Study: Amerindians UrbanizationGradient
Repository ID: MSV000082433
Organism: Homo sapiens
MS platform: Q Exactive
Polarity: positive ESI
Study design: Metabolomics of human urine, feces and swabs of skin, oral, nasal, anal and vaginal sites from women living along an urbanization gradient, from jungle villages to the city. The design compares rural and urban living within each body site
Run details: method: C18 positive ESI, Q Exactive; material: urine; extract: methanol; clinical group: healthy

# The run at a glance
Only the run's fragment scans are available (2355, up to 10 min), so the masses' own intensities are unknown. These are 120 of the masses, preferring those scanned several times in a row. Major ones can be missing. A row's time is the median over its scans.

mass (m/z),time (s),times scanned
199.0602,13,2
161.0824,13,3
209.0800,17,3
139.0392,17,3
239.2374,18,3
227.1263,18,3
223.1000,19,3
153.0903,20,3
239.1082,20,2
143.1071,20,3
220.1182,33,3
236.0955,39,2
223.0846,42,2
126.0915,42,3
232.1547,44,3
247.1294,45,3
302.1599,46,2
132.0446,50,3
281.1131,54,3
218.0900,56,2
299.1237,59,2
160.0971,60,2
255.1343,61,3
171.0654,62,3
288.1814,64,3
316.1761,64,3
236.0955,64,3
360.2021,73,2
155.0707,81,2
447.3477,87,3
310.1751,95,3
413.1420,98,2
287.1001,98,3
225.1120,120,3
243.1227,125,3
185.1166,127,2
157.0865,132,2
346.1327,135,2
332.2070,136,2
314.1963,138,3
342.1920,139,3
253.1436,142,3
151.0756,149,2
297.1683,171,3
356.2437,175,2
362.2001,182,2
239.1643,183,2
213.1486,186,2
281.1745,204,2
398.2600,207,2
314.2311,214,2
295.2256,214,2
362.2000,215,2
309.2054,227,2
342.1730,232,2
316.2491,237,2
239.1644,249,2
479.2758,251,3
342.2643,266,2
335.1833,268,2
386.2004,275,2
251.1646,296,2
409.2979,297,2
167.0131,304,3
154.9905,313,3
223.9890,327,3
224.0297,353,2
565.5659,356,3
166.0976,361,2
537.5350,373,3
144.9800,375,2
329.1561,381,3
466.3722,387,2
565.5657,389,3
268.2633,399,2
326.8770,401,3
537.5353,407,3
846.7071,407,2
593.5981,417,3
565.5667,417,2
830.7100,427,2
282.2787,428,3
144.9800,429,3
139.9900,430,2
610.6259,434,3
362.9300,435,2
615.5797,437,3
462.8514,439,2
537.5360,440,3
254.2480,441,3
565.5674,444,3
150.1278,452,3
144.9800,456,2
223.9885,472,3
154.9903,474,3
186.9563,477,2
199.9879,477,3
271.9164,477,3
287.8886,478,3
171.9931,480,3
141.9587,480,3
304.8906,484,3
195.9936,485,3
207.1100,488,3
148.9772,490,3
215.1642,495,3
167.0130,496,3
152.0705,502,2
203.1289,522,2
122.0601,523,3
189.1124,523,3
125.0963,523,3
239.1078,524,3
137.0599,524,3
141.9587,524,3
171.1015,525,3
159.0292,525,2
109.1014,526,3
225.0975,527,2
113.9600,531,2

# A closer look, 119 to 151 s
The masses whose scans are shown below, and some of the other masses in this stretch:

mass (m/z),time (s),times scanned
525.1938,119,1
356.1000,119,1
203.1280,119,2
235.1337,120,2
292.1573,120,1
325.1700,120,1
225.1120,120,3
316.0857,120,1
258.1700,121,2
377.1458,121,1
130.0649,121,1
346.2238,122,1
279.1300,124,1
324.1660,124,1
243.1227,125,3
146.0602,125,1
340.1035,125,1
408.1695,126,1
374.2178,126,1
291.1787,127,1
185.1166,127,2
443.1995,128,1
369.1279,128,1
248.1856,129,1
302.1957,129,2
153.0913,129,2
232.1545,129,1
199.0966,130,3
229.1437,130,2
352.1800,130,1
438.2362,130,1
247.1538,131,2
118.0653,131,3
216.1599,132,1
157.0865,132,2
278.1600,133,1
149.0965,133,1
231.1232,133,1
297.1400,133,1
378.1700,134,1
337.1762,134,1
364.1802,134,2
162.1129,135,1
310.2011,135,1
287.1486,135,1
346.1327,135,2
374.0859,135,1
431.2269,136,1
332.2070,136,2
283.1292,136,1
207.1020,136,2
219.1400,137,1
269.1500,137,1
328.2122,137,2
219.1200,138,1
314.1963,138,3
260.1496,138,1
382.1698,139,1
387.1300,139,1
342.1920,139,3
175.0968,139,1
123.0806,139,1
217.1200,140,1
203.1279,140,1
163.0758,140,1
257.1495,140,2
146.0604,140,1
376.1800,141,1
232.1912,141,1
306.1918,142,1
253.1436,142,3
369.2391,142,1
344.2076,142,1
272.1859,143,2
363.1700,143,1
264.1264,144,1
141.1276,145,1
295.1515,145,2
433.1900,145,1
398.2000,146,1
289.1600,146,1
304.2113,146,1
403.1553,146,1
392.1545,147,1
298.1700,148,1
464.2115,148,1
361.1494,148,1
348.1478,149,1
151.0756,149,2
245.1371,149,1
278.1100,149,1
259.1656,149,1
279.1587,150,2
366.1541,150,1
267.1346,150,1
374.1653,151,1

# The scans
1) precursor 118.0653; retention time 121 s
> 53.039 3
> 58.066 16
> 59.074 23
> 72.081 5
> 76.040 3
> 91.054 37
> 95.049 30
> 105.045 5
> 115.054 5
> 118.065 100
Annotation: Composition C8H8N+; not identified further. May be an in-source fragment.

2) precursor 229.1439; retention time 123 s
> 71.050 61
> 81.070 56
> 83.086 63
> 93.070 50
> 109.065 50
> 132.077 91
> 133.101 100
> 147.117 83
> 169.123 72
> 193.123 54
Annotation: Likely formula C12H20O4 ([M+H]+, ion C12H21O4+).
Peak assignments:
- 71.050 C4H7O+
- 81.070 C6H9+
- 83.086 C6H11+
- 93.070 C7H9+
- 109.065 C7H9O+
- 133.101 C10H13+
- 147.117 C11H15+
- 169.123 C10H17O2+ (loss of C2H4O2)
- 193.123 C12H17O2+ (loss of 2 H2O)

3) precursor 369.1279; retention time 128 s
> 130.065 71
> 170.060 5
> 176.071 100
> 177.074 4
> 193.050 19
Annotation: Likely formula C16H17NO8 ([M+NH4]+, ion C16H21N2O8+).
Peak assignments:
- 130.065 C9H8N+
- 170.060 C11H8NO+
- 176.071 C10H10NO2+
- 193.050 C10H9O4+
Ranked candidates for C16H17NO8 [M+NH4]+:
- O=C(O)Cc1cn(C2OC(C(=O)O)C(O)C(O)C2O)c2ccccc12 (in silico) (0.13)
- Indolylacetylglucuronide, O=C(Cc1c[nH]c2ccccc12)OC1OC(C(=O)O)C(O)C(O)C1O (0.05)
- other (0.82)

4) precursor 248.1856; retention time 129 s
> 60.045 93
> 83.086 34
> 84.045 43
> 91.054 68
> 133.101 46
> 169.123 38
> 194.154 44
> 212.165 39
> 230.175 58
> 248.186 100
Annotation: Composition C12H26NO4+; not identified further.
Peak assignments:
- 60.045 C2H6NO+
- 83.086 C6H11+
- 84.045 C4H6NO+
- 91.054 C7H7+
- 133.101 C10H13+
- 169.123 C10H17O2+
- 194.154 C12H20NO+ (loss of 3 H2O)
- 212.165 C12H22NO2+ (loss of 2 H2O)
- 230.175 C12H24NO3+ (loss of H2O)
- 248.186 C12H26NO4+ (precursor)

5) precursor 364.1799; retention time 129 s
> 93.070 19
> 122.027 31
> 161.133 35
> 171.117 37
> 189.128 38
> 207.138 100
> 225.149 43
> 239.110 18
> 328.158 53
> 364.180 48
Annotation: Likely formula C16H29NO6S ([M+H]+, ion C16H30NO6S+).
Peak assignments:
- 93.070 C7H9+
- 122.027 C3H8NO2S+
- 161.133 C12H17+
- 171.117 C13H15+
- 189.128 C13H17O+
- 207.138 C13H19O2+
- 225.149 C13H21O3+
- 239.110 C13H19O2S+
- 328.158 C16H26NO4S+ (loss of 2 H2O)
- 364.180 C16H30NO6S+ (precursor)

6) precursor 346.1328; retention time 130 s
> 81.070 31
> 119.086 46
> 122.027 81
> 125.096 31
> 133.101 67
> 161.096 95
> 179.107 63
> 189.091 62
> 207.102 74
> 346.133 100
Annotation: Likely formula C15H23NO6S ([M+H]+, ion C15H24NO6S+).
Peak assignments:
- 81.070 C6H9+
- 119.086 C9H11+
- 122.027 C3H8NO2S+
- 125.096 C8H13O+
- 133.101 C10H13+
- 161.096 C11H13O+
- 179.107 C11H15O2+
- 189.091 C12H13O2+
- 207.102 C12H15O3+
- 346.133 C15H24NO6S+ (precursor)

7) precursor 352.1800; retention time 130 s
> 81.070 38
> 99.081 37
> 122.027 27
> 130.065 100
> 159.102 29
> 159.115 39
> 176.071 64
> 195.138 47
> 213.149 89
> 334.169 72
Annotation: Likely formula C15H29NO6S ([M+H]+, ion C15H30NO6S+). Likely class: Carboxylic acids and derivatives.
Peak assignments:
- 81.070 C6H9+
- 99.081 C6H11O+
- 122.027 C3H8NO2S+
- 130.065 C9H8N+
- 159.102 C8H15O3+
- 176.071 C10H10NO2+
- 195.138 C12H19O2+
- 213.149 C12H21O3+
- 334.169 C15H28NO5S+ (loss of H2O)

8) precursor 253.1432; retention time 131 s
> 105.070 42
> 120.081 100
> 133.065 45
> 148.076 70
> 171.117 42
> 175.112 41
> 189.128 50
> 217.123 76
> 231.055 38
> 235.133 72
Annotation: Mass differences fit H2O to 235.133, 2 H2O to 217.123, CH2O2 + H2O to 189.128. By mass alone: 120.081 C8H10N+, 105.070 C8H9+. Commonly read as 120.081 (phenylalanine immonium), though other structures fit. No formula scored well. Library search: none.

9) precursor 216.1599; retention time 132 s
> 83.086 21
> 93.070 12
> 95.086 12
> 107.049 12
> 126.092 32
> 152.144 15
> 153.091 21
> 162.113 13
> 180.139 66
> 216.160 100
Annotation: Likely formula C11H21NO3 ([M+H]+, ion C11H22NO3+).
Peak assignments:
- 83.086 C6H11+
- 93.070 C7H9+
- 95.086 C7H11+
- 107.049 C7H7O+
- 126.092 C7H12NO+ (loss of C4H10O2)
- 152.144 C10H18N+ (loss of CH2O2 + H2O)
- 153.091 C9H13O2+
- 162.113 C7H16NO3+ (loss of C4H6)
- 180.139 C11H18NO+ (loss of 2 H2O)
- 216.160 C11H22NO3+ (precursor)

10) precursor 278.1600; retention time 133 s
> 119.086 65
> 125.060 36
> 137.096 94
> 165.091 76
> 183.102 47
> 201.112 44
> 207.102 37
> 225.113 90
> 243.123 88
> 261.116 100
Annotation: Composition C12H24NO6+; not identified further.
Peak assignments:
- 119.086 C9H11+
- 125.060 C7H9O2+
- 137.096 C9H13O+
- 165.091 C10H13O2+
- 183.102 C10H15O3+
- 201.112 C10H17O4+ (loss of C2H7NO2)
- 207.102 C12H15O3+
- 225.113 C12H17O4+ (loss of 2 H2O + NH3)
- 243.123 C12H19O5+ (loss of H2O + NH3)

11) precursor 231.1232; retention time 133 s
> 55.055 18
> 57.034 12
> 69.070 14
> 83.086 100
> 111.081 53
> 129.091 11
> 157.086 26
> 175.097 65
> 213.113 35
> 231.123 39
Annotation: Level 3: related to the [M+H]+ ion of Suberyl glycine, O=C(O)CCCCCCC(=O)NCC(=O)O, with +CH -N (-0.9952 Da). Likely C11H18O5, observed as [M+H]+. Treat the relationship as a lead only.
Peak assignments:
- 55.055 C4H7+
- 69.070 C5H9+
- 83.086 C6H11+
- 111.081 C7H11O+
- 129.091 C7H13O2+
- 157.086 C8H13O3+ (loss of C3H6O2)
- 175.097 C8H15O4+ (loss of C3H4O)
- 213.113 C11H17O4+ (loss of H2O)
- 231.123 C11H19O5+ (precursor)

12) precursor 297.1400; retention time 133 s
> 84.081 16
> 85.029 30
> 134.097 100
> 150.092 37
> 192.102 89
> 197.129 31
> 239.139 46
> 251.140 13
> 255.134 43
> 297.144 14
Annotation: By mass alone: 150.092 C9H12NO+, 134.097 C9H12N+, 85.029 C4H5O2+, 84.081 C5H10N+. Commonly read as 84.081 (lysine or pipecolate immonium), though other structures fit. No formula scored well. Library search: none.

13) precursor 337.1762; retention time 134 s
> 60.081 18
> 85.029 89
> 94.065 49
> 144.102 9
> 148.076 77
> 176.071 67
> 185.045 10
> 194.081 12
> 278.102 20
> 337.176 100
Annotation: Likely formula C17H24N2O5 ([M+H]+, ion C17H25N2O5+).
Peak assignments:
- 60.081 C3H10N+
- 85.029 C4H5O2+
- 94.065 C6H8N+
- 144.102 C7H14NO2+
- 148.076 C9H10NO+
- 176.071 C10H10NO2+
- 185.045 C8H9O5+
- 194.081 C10H12NO3+
- 278.102 C14H16NO5+ (loss of C3H9N)
- 337.176 C17H25N2O5+ (precursor)
Ranked candidates for C17H24N2O5 [M+H]+:
- C[N+](C)(C)CC(CC(=O)[O-])OC(=O)CCC(=O)Nc1ccccc1 (in silico) (0.22)
- other (0.78)

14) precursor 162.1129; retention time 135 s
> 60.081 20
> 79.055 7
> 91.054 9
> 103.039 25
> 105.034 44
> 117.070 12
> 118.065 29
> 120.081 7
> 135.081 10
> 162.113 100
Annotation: Composition C7H16NO3+; not identified further.

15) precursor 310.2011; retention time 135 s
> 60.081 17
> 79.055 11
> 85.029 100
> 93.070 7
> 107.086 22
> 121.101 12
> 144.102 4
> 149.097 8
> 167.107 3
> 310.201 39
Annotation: Level 3: CAR 10:3 | C17H27NO4 | [M+H]+.
Peak assignments:
- 60.081 C3H10N+
- 79.055 C6H7+
- 85.029 C4H5O2+
- 93.070 C7H9+
- 107.086 C8H11+
- 121.101 C9H13+
- 144.102 C7H14NO2+
- 149.097 C10H13O+
- 310.201 C17H28NO4+ (precursor)

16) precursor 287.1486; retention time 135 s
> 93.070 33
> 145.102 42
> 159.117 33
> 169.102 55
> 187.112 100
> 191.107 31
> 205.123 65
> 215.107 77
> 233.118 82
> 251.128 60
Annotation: Likely formula C14H22O6 ([M+H]+, ion C14H23O6+).
Peak assignments:
- 93.070 C7H9+
- 145.102 C11H13+
- 159.117 C12H15+
- 169.102 C13H13+
- 187.112 C13H15O+
- 191.107 C12H15O2+
- 205.123 C13H17O2+
- 215.107 C14H15O2+
- 233.118 C14H17O3+ (loss of 3 H2O)
- 251.128 C14H19O4+ (loss of 2 H2O)

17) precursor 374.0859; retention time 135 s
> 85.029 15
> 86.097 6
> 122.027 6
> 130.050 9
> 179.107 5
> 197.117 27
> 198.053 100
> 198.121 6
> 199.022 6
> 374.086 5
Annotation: Mass differences fit C6H8O6 to 198.053. By mass alone: 130.050 C5H8NO3+, 86.097 C5H12N+, 85.029 C4H5O2+. No formula scored well. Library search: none.

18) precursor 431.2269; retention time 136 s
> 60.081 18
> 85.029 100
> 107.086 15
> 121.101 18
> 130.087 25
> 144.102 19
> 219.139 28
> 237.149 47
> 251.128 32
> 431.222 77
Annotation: By mass alone: 144.102 C7H14NO2+, 130.087 C6H12NO2+, 121.101 C9H13+, 107.086 C8H11+, 85.029 C4H5O2+, 60.081 C3H10N+. Commonly read as 85.029 (the acylcarnitine marker), though other structures fit. No formula scored well. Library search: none.

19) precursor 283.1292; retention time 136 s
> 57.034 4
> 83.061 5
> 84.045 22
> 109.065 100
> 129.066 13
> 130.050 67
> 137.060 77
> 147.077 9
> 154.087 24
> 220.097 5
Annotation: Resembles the [M+H]+ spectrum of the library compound (CC=CC=CC(=O)NC(CCC(N)=O)C(=O)O, m/z 241.1183); the precursor differs by +C2H2O. Likely C13H18N2O5, observed as [M+H]+. The formula is firmer than the structure.
Peak assignments:
- 57.034 C3H5O+
- 83.061 C4H7N2+
- 84.045 C4H6NO+
- 109.065 C7H9O+
- 129.066 C5H9N2O2+
- 130.050 C5H8NO3+
- 137.060 C8H9O2+
- 147.077 C5H11N2O3+
- 154.087 C8H12NO2+

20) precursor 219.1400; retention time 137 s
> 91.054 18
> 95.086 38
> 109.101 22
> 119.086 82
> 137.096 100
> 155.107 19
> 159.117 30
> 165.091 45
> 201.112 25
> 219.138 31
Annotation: Composition C14H19O2+; not identified further.
Peak assignments:
- 91.054 C7H7+
- 95.086 C7H11+
- 109.101 C8H13+
- 119.086 C9H11+
- 137.096 C9H13O+ (loss of C5H6O)
- 155.107 C9H15O2+ (loss of C5H4)
- 159.117 C12H15+ (loss of C2H4O2)
- 165.091 C10H13O2+ (loss of C4H6)
- 219.138 C14H19O2+ (precursor)

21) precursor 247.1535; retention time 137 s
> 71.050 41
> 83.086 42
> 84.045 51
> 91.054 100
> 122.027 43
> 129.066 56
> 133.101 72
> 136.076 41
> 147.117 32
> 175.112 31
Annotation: By mass alone: 147.117 C11H15+, 136.076 C8H10NO+, 133.101 C10H13+, 91.054 C7H7+, 84.045 C4H6NO+, 83.086 C6H11+, 71.050 C4H7O+. Commonly read as 136.076 (tyrosine immonium), 91.054 (benzyl or tropylium), 84.045 (glutamate or glutamine fragment), though other structures fit. No formula scored well. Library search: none.

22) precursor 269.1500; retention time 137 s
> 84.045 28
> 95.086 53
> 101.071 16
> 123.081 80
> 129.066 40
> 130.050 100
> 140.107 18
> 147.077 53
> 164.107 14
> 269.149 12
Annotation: Likely formula C13H20N2O4 ([M+H]+, ion C13H21N2O4+). Likely class: Carboxylic acids and derivatives.
Peak assignments:
- 84.045 C4H6NO+
- 95.086 C7H11+
- 101.071 C4H9N2O+
- 123.081 C8H11O+
- 129.066 C5H9N2O2+
- 130.050 C5H8NO3+
- 140.107 C8H14NO+
- 147.077 C5H11N2O3+
- 164.107 C10H14NO+
- 269.149 C13H21N2O4+ (precursor)

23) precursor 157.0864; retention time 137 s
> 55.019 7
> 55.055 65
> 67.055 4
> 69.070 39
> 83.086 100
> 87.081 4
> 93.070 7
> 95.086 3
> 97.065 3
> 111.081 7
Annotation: Composition C8H13O3+; not identified further.
Peak assignments:
- 55.019 C3H3O+
- 55.055 C4H7+
- 69.070 C5H9+ (loss of C3H4O3)
- 83.086 C6H11+ (loss of C2H2O3)
- 87.081 C5H11O+ (loss of C3H2O2)
- 93.070 C7H9+ (loss of CH2O2 + H2O)
- 111.081 C7H11O+ (loss of CH2O2)

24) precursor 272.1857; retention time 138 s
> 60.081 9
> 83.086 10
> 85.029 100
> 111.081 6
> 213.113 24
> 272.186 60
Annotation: [M+H]+ of CAR 7:1, C14H25NO4 (rule-based lipid annotation).
Peak assignments:
- 60.081 C3H10N+
- 83.086 C6H11+
- 85.029 C4H5O2+
- 111.081 C7H11O+
- 213.113 C11H17O4+ (loss of C3H9N)
- 272.186 C14H26NO4+ (precursor)

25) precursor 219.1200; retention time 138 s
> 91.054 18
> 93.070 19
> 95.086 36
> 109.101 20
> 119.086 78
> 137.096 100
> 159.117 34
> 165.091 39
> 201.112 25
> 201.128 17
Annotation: By mass alone: 159.117 C12H15+, 119.086 C9H11+, 109.101 C8H13+, 95.086 C7H11+, 93.070 C7H9+, 91.054 C7H7+. Commonly read as 91.054 (benzyl or tropylium), though other structures fit. No formula scored well. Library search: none.

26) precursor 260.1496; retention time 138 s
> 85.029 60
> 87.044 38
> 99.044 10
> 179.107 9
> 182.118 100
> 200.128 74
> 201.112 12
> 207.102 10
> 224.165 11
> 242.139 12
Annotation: acylcarnitine; CAR 5:1;O; C12H21NO5; [M+H]+.
Peak assignments:
- 85.029 C4H5O2+
- 87.044 C4H7O2+
- 99.044 C5H7O2+
- 179.107 C11H15O2+
- 182.118 C10H16NO2+ (loss of C2H6O3)
- 200.128 C10H18NO3+ (loss of C2H4O2)
- 201.112 C10H17O4+ (loss of C2H5NO)
- 207.102 C12H15O3+ (loss of 2 H2O + NH3)
- 242.139 C12H20NO4+ (loss of H2O)

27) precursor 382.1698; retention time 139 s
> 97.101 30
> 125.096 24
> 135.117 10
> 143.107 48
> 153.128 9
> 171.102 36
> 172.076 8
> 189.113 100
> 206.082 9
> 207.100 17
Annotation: Likely formula C15H24O10 ([M+NH4]+, ion C15H28NO10+).
Peak assignments:
- 97.101 C7H13+
- 125.096 C8H13O+
- 135.117 C10H15+
- 143.107 C8H15O2+
- 153.128 C10H17O+
- 171.102 C9H15O3+
- 172.076 C11H10NO+
- 189.113 C9H17O4+
- 206.082 C11H12NO3+

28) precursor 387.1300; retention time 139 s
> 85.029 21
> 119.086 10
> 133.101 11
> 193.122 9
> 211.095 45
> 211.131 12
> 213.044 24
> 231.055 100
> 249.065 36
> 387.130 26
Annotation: Ion formula probably C17H23O10+. This scan alone may not settle the call. Much of the strong signal is not assigned to this ion.

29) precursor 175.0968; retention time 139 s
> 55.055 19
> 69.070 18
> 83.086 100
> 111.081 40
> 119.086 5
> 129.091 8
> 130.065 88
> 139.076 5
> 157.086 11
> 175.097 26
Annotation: [M+H]+ of C8H14O4; best candidate, uncertain: Suberic acid, O=C(O)CCCCCCC(=O)O. Likely class: Fatty Acyls.
Peak assignments:
- 55.055 C4H7+
- 69.070 C5H9+
- 83.086 C6H11+ (loss of C2H4O4)
- 111.081 C7H11O+ (loss of CH2O2 + H2O)
- 129.091 C7H13O2+ (loss of CH2O2)
- 139.076 C8H11O2+ (loss of 2 H2O)
- 157.086 C8H13O3+ (loss of H2O)
- 175.097 C8H15O4+ (precursor)
Ranked candidates for C8H14O4 [M+H]+:
- Suberic acid, O=C(O)CCCCCCC(=O)O (0.54)
- other (0.46)

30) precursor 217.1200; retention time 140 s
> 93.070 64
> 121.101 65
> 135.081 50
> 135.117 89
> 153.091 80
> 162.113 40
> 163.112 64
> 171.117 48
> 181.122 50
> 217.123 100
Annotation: By mass alone: 163.112 C11H15O+, 162.113 C7H16NO3+, 135.117 C10H15+, 135.081 C9H11O+, 121.101 C9H13+, 93.070 C7H9+. Formula candidates: C12H18NaO2+, score 0.08. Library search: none.

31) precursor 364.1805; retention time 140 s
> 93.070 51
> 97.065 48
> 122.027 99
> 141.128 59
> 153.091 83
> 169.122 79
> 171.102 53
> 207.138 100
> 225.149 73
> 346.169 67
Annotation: Ion formula probably C16H30NO6S+.
Peak assignments:
- 93.070 C7H9+
- 97.065 C6H9O+
- 122.027 C3H8NO2S+
- 141.128 C9H17O+
- 153.091 C9H13O2+
- 169.122 C10H17O2+
- 171.102 C9H15O3+
- 207.138 C13H19O2+
- 225.149 C13H21O3+
- 346.169 C16H28NO5S+ (loss of H2O)

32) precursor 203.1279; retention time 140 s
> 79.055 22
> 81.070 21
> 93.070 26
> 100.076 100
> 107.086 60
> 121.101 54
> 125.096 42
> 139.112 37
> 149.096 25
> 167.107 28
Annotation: Likely formula C10H18O4 ([M+H]+, ion C10H19O4+).
Peak assignments:
- 79.055 C6H7+
- 81.070 C6H9+
- 93.070 C7H9+
- 107.086 C8H11+
- 121.101 C9H13+
- 125.096 C8H13O+ (loss of C2H6O3)
- 139.112 C9H15O+ (loss of CH2O2 + H2O)
- 149.096 C10H13O+ (loss of 3 H2O)
- 167.107 C10H15O2+ (loss of 2 H2O)

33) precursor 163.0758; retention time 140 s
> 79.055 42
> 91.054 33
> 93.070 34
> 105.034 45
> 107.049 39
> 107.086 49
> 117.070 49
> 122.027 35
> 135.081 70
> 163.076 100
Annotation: Composition C10H11O2+; not identified further.
Peak assignments:
- 79.055 C6H7+ (loss of C4H4O2)
- 91.054 C7H7+ (loss of C3H4O2)
- 93.070 C7H9+ (loss of C3H2O2)
- 105.034 C7H5O+ (loss of C3H6O)
- 107.049 C7H7O+ (loss of C3H4O)
- 107.086 C8H11+ (loss of C2O2)
- 117.070 C9H9+ (loss of CH2O2)
- 135.081 C9H11O+ (loss of CO)
- 163.076 C10H11O2+ (precursor)

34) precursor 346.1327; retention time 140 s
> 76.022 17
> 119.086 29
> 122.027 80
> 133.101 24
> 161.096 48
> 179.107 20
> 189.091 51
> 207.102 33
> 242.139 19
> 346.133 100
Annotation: Likely formula C15H23NO6S ([M+H]+, ion C15H24NO6S+).
Peak assignments:
- 76.022 C2H6NS+
- 119.086 C9H11+
- 122.027 C3H8NO2S+
- 133.101 C10H13+
- 161.096 C11H13O+
- 179.107 C11H15O2+
- 189.091 C12H13O2+
- 207.102 C12H15O3+
- 242.139 C12H20NO4+
- 346.133 C15H24NO6S+ (precursor)

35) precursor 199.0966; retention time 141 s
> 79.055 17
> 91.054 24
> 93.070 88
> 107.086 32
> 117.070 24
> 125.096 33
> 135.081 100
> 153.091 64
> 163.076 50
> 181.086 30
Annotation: Composition C10H15O4+; not identified further.
Peak assignments:
- 79.055 C6H7+
- 91.054 C7H7+
- 93.070 C7H9+
- 107.086 C8H11+ (loss of C2H4O4)
- 117.070 C9H9+
- 125.096 C8H13O+ (loss of C2H2O3)
- 135.081 C9H11O+ (loss of CH2O2 + H2O)
- 153.091 C9H13O2+ (loss of CH2O2)
- 163.076 C10H11O2+ (loss of 2 H2O)
- 181.086 C10H13O3+ (loss of H2O)

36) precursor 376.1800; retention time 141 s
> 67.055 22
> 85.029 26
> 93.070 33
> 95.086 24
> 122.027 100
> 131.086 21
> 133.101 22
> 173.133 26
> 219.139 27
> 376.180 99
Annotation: Ion formula probably C17H30NO6S+. This scan alone may not settle the call.
Peak assignments:
- 67.055 C5H7+
- 85.029 C4H5O2+
- 93.070 C7H9+
- 95.086 C7H11+
- 122.027 C3H8NO2S+
- 131.086 C10H11+
- 133.101 C10H13+
- 173.133 C13H17+
- 219.139 C14H19O2+
- 376.180 C17H30NO6S+ (precursor)

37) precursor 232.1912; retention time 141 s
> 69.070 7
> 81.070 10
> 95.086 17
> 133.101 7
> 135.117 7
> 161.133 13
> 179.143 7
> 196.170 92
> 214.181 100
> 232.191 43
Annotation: Likely formula C12H25NO3 ([M+H]+, ion C12H26NO3+).
Peak assignments:
- 69.070 C5H9+
- 81.070 C6H9+
- 95.086 C7H11+
- 133.101 C10H13+
- 135.117 C10H15+
- 161.133 C12H17+
- 179.143 C12H19O+ (loss of 2 H2O + NH3)
- 196.170 C12H22NO+ (loss of 2 H2O)
- 214.181 C12H24NO2+ (loss of H2O)
- 232.191 C12H26NO3+ (precursor)

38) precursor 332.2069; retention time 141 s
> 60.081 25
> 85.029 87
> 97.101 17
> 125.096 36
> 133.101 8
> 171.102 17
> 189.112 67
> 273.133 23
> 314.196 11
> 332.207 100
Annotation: [M+H]+ of CAR 9:1;O2, C16H29NO6 (rule-based lipid annotation).
Peak assignments:
- 60.081 C3H10N+
- 85.029 C4H5O2+
- 97.101 C7H13+
- 125.096 C8H13O+
- 133.101 C10H13+
- 171.102 C9H15O3+
- 189.112 C9H17O4+
- 273.133 C13H21O6+ (loss of C3H9N)
- 314.196 C16H28NO5+ (loss of H2O)
- 332.207 C16H30NO6+ (precursor)

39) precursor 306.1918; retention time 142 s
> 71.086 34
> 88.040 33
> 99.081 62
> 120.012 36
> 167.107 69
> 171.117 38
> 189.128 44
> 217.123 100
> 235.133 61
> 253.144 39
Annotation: Ion formula probably C14H28NO6+. Another ion of the same compound would help confirm this.
Peak assignments:
- 71.086 C5H11+
- 88.040 C3H6NO2+
- 99.081 C6H11O+
- 167.107 C10H15O2+
- 171.117 C13H15+
- 189.128 C13H17O+
- 217.123 C14H17O2+
- 235.133 C14H19O3+
- 253.144 C14H21O4+ (loss of 2 H2O + NH3)

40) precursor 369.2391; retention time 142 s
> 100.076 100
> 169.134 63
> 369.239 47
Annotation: Ion formula probably C19H33N2O5+.
Peak assignments:
- 100.076 C5H10NO+
- 169.134 C9H17N2O+
- 369.239 C19H33N2O5+ (precursor)

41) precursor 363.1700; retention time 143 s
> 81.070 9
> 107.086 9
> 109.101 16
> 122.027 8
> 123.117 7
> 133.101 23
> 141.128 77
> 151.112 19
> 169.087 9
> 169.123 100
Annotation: Formula candidates: C22H23N2O3+, score 0.72. If right, neutral C22H22N2O3, [M+H]+. Under C22H23N2O3+: assigned product ions: 169.123 C10H17O2+, 169.087 C9H13O3+, 151.112 C10H15O+, 133.101 C10H13+, 123.117 C9H15+, 109.101 C8H13+, 107.086 C8H11+, 81.070 C6H9+. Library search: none.

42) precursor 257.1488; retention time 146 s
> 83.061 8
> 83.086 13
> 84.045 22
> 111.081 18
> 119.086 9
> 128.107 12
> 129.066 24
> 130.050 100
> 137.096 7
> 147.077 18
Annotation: Likely formula C12H20N2O4 ([M+H]+, ion C12H21N2O4+). Likely class: Carboxylic acids and derivatives.
Peak assignments:
- 83.061 C4H7N2+
- 83.086 C6H11+
- 84.045 C4H6NO+
- 111.081 C7H11O+
- 119.086 C9H11+
- 128.107 C7H14NO+
- 129.066 C5H9N2O2+
- 130.050 C5H8NO3+
- 137.096 C9H13O+
- 147.077 C5H11N2O3+
Ranked candidates for C12H20N2O4 [M+H]+:
- N(2)-[(2E)-3-methylhex-2-enoyl]-glutamine, CCCC(C)=CC(=O)NC(CCC(N)=O)C(=O)O (0.17)
- 5-amino-2-(hept-2-enoylamino)-5-oxopentanoic acid, CCCCC=CC(=O)NC(CCC(N)=O)C(=O)O (in silico) (0.06)
- other (0.77)

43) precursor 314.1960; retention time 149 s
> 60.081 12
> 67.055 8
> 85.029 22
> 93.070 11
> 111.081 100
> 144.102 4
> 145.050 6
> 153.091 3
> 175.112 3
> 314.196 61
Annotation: Appears at about the same time as scan 38, and together they fit one molecule, C16H29NO6, as [M+H]+ there and [M+H-H2O]+ here. That would make the ion C16H28NO5+.
Peak assignments:
- 60.081 C3H10N+
- 67.055 C5H7+
- 85.029 C4H5O2+
- 93.070 C7H9+
- 111.081 C7H11O+
- 145.050 C6H9O4+
- 314.196 C16H28NO5+ (precursor)

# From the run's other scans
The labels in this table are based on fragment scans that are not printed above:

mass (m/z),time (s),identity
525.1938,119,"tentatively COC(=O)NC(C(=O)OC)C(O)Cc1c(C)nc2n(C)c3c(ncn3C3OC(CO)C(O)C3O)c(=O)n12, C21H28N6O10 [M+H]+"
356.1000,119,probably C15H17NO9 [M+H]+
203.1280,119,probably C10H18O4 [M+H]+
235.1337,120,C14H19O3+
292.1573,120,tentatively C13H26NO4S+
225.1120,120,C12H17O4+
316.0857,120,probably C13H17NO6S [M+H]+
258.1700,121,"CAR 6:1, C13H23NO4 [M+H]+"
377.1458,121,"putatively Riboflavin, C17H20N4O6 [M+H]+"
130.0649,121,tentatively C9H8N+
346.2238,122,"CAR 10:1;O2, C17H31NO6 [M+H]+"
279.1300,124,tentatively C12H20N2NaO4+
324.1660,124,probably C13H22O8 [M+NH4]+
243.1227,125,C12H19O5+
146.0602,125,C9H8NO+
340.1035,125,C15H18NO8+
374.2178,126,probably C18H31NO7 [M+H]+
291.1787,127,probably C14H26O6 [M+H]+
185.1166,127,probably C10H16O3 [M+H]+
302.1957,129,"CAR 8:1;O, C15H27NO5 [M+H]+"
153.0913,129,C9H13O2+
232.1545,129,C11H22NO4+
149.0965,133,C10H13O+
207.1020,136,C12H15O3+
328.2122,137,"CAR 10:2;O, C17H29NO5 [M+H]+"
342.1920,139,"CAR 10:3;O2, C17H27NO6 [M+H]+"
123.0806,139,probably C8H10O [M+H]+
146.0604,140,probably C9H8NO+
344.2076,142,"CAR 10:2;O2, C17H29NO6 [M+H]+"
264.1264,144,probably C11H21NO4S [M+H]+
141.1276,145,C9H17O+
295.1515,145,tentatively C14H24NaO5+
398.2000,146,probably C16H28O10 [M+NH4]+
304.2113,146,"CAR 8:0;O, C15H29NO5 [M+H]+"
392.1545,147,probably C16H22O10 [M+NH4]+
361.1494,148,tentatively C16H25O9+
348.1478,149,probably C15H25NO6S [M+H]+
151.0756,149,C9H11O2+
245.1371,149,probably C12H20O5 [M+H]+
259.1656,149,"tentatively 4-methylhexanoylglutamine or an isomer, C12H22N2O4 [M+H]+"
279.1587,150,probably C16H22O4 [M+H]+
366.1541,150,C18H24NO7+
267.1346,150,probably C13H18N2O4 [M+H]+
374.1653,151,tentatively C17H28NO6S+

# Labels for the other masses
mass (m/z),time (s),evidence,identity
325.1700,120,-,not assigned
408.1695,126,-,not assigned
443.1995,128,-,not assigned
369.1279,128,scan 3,probably C16H17NO8 [M+NH4]+
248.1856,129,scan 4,C12H26NO4+
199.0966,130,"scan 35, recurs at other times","C10H15O4+ (perhaps background, or a peak's tail)"
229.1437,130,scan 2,probably C12H20O4 [M+H]+
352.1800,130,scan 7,probably C15H29NO6S [M+H]+
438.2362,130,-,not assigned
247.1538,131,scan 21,not assigned
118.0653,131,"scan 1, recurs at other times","probably C8H8N+ (perhaps background, or a peak's tail)"
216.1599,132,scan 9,probably C11H21NO3 [M+H]+
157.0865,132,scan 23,C8H13O3+
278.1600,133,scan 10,C12H24NO6+
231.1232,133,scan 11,probably C11H18O5 [M+H]+
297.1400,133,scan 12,not assigned
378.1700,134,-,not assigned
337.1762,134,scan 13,probably C17H24N2O5 [M+H]+
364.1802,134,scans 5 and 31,probably C16H29NO6S [M+H]+
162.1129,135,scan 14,probably C7H16NO3+
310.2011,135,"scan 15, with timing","CAR 10:3, C17H27NO4 [M+H]+, though it may just be [M+H-H2O]+ of the molecule that gives 328.2122 (CAR 10:2;O)"
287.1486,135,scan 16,probably C14H22O6 [M+H]+
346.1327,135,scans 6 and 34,probably C15H23NO6S [M+H]+
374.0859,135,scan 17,not assigned
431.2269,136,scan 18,not assigned
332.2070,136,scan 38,"CAR 9:1;O2, C16H29NO6 [M+H]+"
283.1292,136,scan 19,probably C13H18N2O5 [M+H]+
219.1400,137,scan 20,C14H19O2+
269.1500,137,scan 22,probably C13H20N2O4 [M+H]+
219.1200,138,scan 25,not assigned
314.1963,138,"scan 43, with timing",probably [M+H-H2O]+ of the molecule that gives 332.2070 (CAR 9:1;O2)
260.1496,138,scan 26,"CAR 5:1;O, C12H21NO5 [M+H]+"
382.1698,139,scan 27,probably C15H24O10 [M+NH4]+
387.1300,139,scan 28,tentatively C17H23O10+ (the spectrum may be mixed)
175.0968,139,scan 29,"tentatively Suberic acid, C8H14O4 [M+H]+"
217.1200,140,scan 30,not assigned
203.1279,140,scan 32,probably C10H18O4 [M+H]+
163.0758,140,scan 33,C10H11O2+
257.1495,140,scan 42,probably C12H20N2O4 [M+H]+
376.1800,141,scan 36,tentatively C17H30NO6S+
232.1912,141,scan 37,probably C12H25NO3 [M+H]+
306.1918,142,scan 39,tentatively C14H28NO6+
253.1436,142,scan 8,not assigned
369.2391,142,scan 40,tentatively C19H33N2O5+
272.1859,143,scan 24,"CAR 7:1, C14H25NO4 [M+H]+"
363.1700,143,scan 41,not assigned
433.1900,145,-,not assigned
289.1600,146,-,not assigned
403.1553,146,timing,probably [M+Na]+ of the molecule that gives 398.2000 (C16H28O10)
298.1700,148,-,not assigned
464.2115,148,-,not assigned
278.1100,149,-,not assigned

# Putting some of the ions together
- At 136 s, 2 masses probably come from one molecule, CAR 9:1;O2 (C16H29NO6): 332.2070 [M+H]+ and 314.1963 [M+H-H2O]+.
- At 146 s, 2 masses probably come from one molecule, C16H28O10: 398.2000 [M+NH4]+ and 403.1553 [M+Na]+.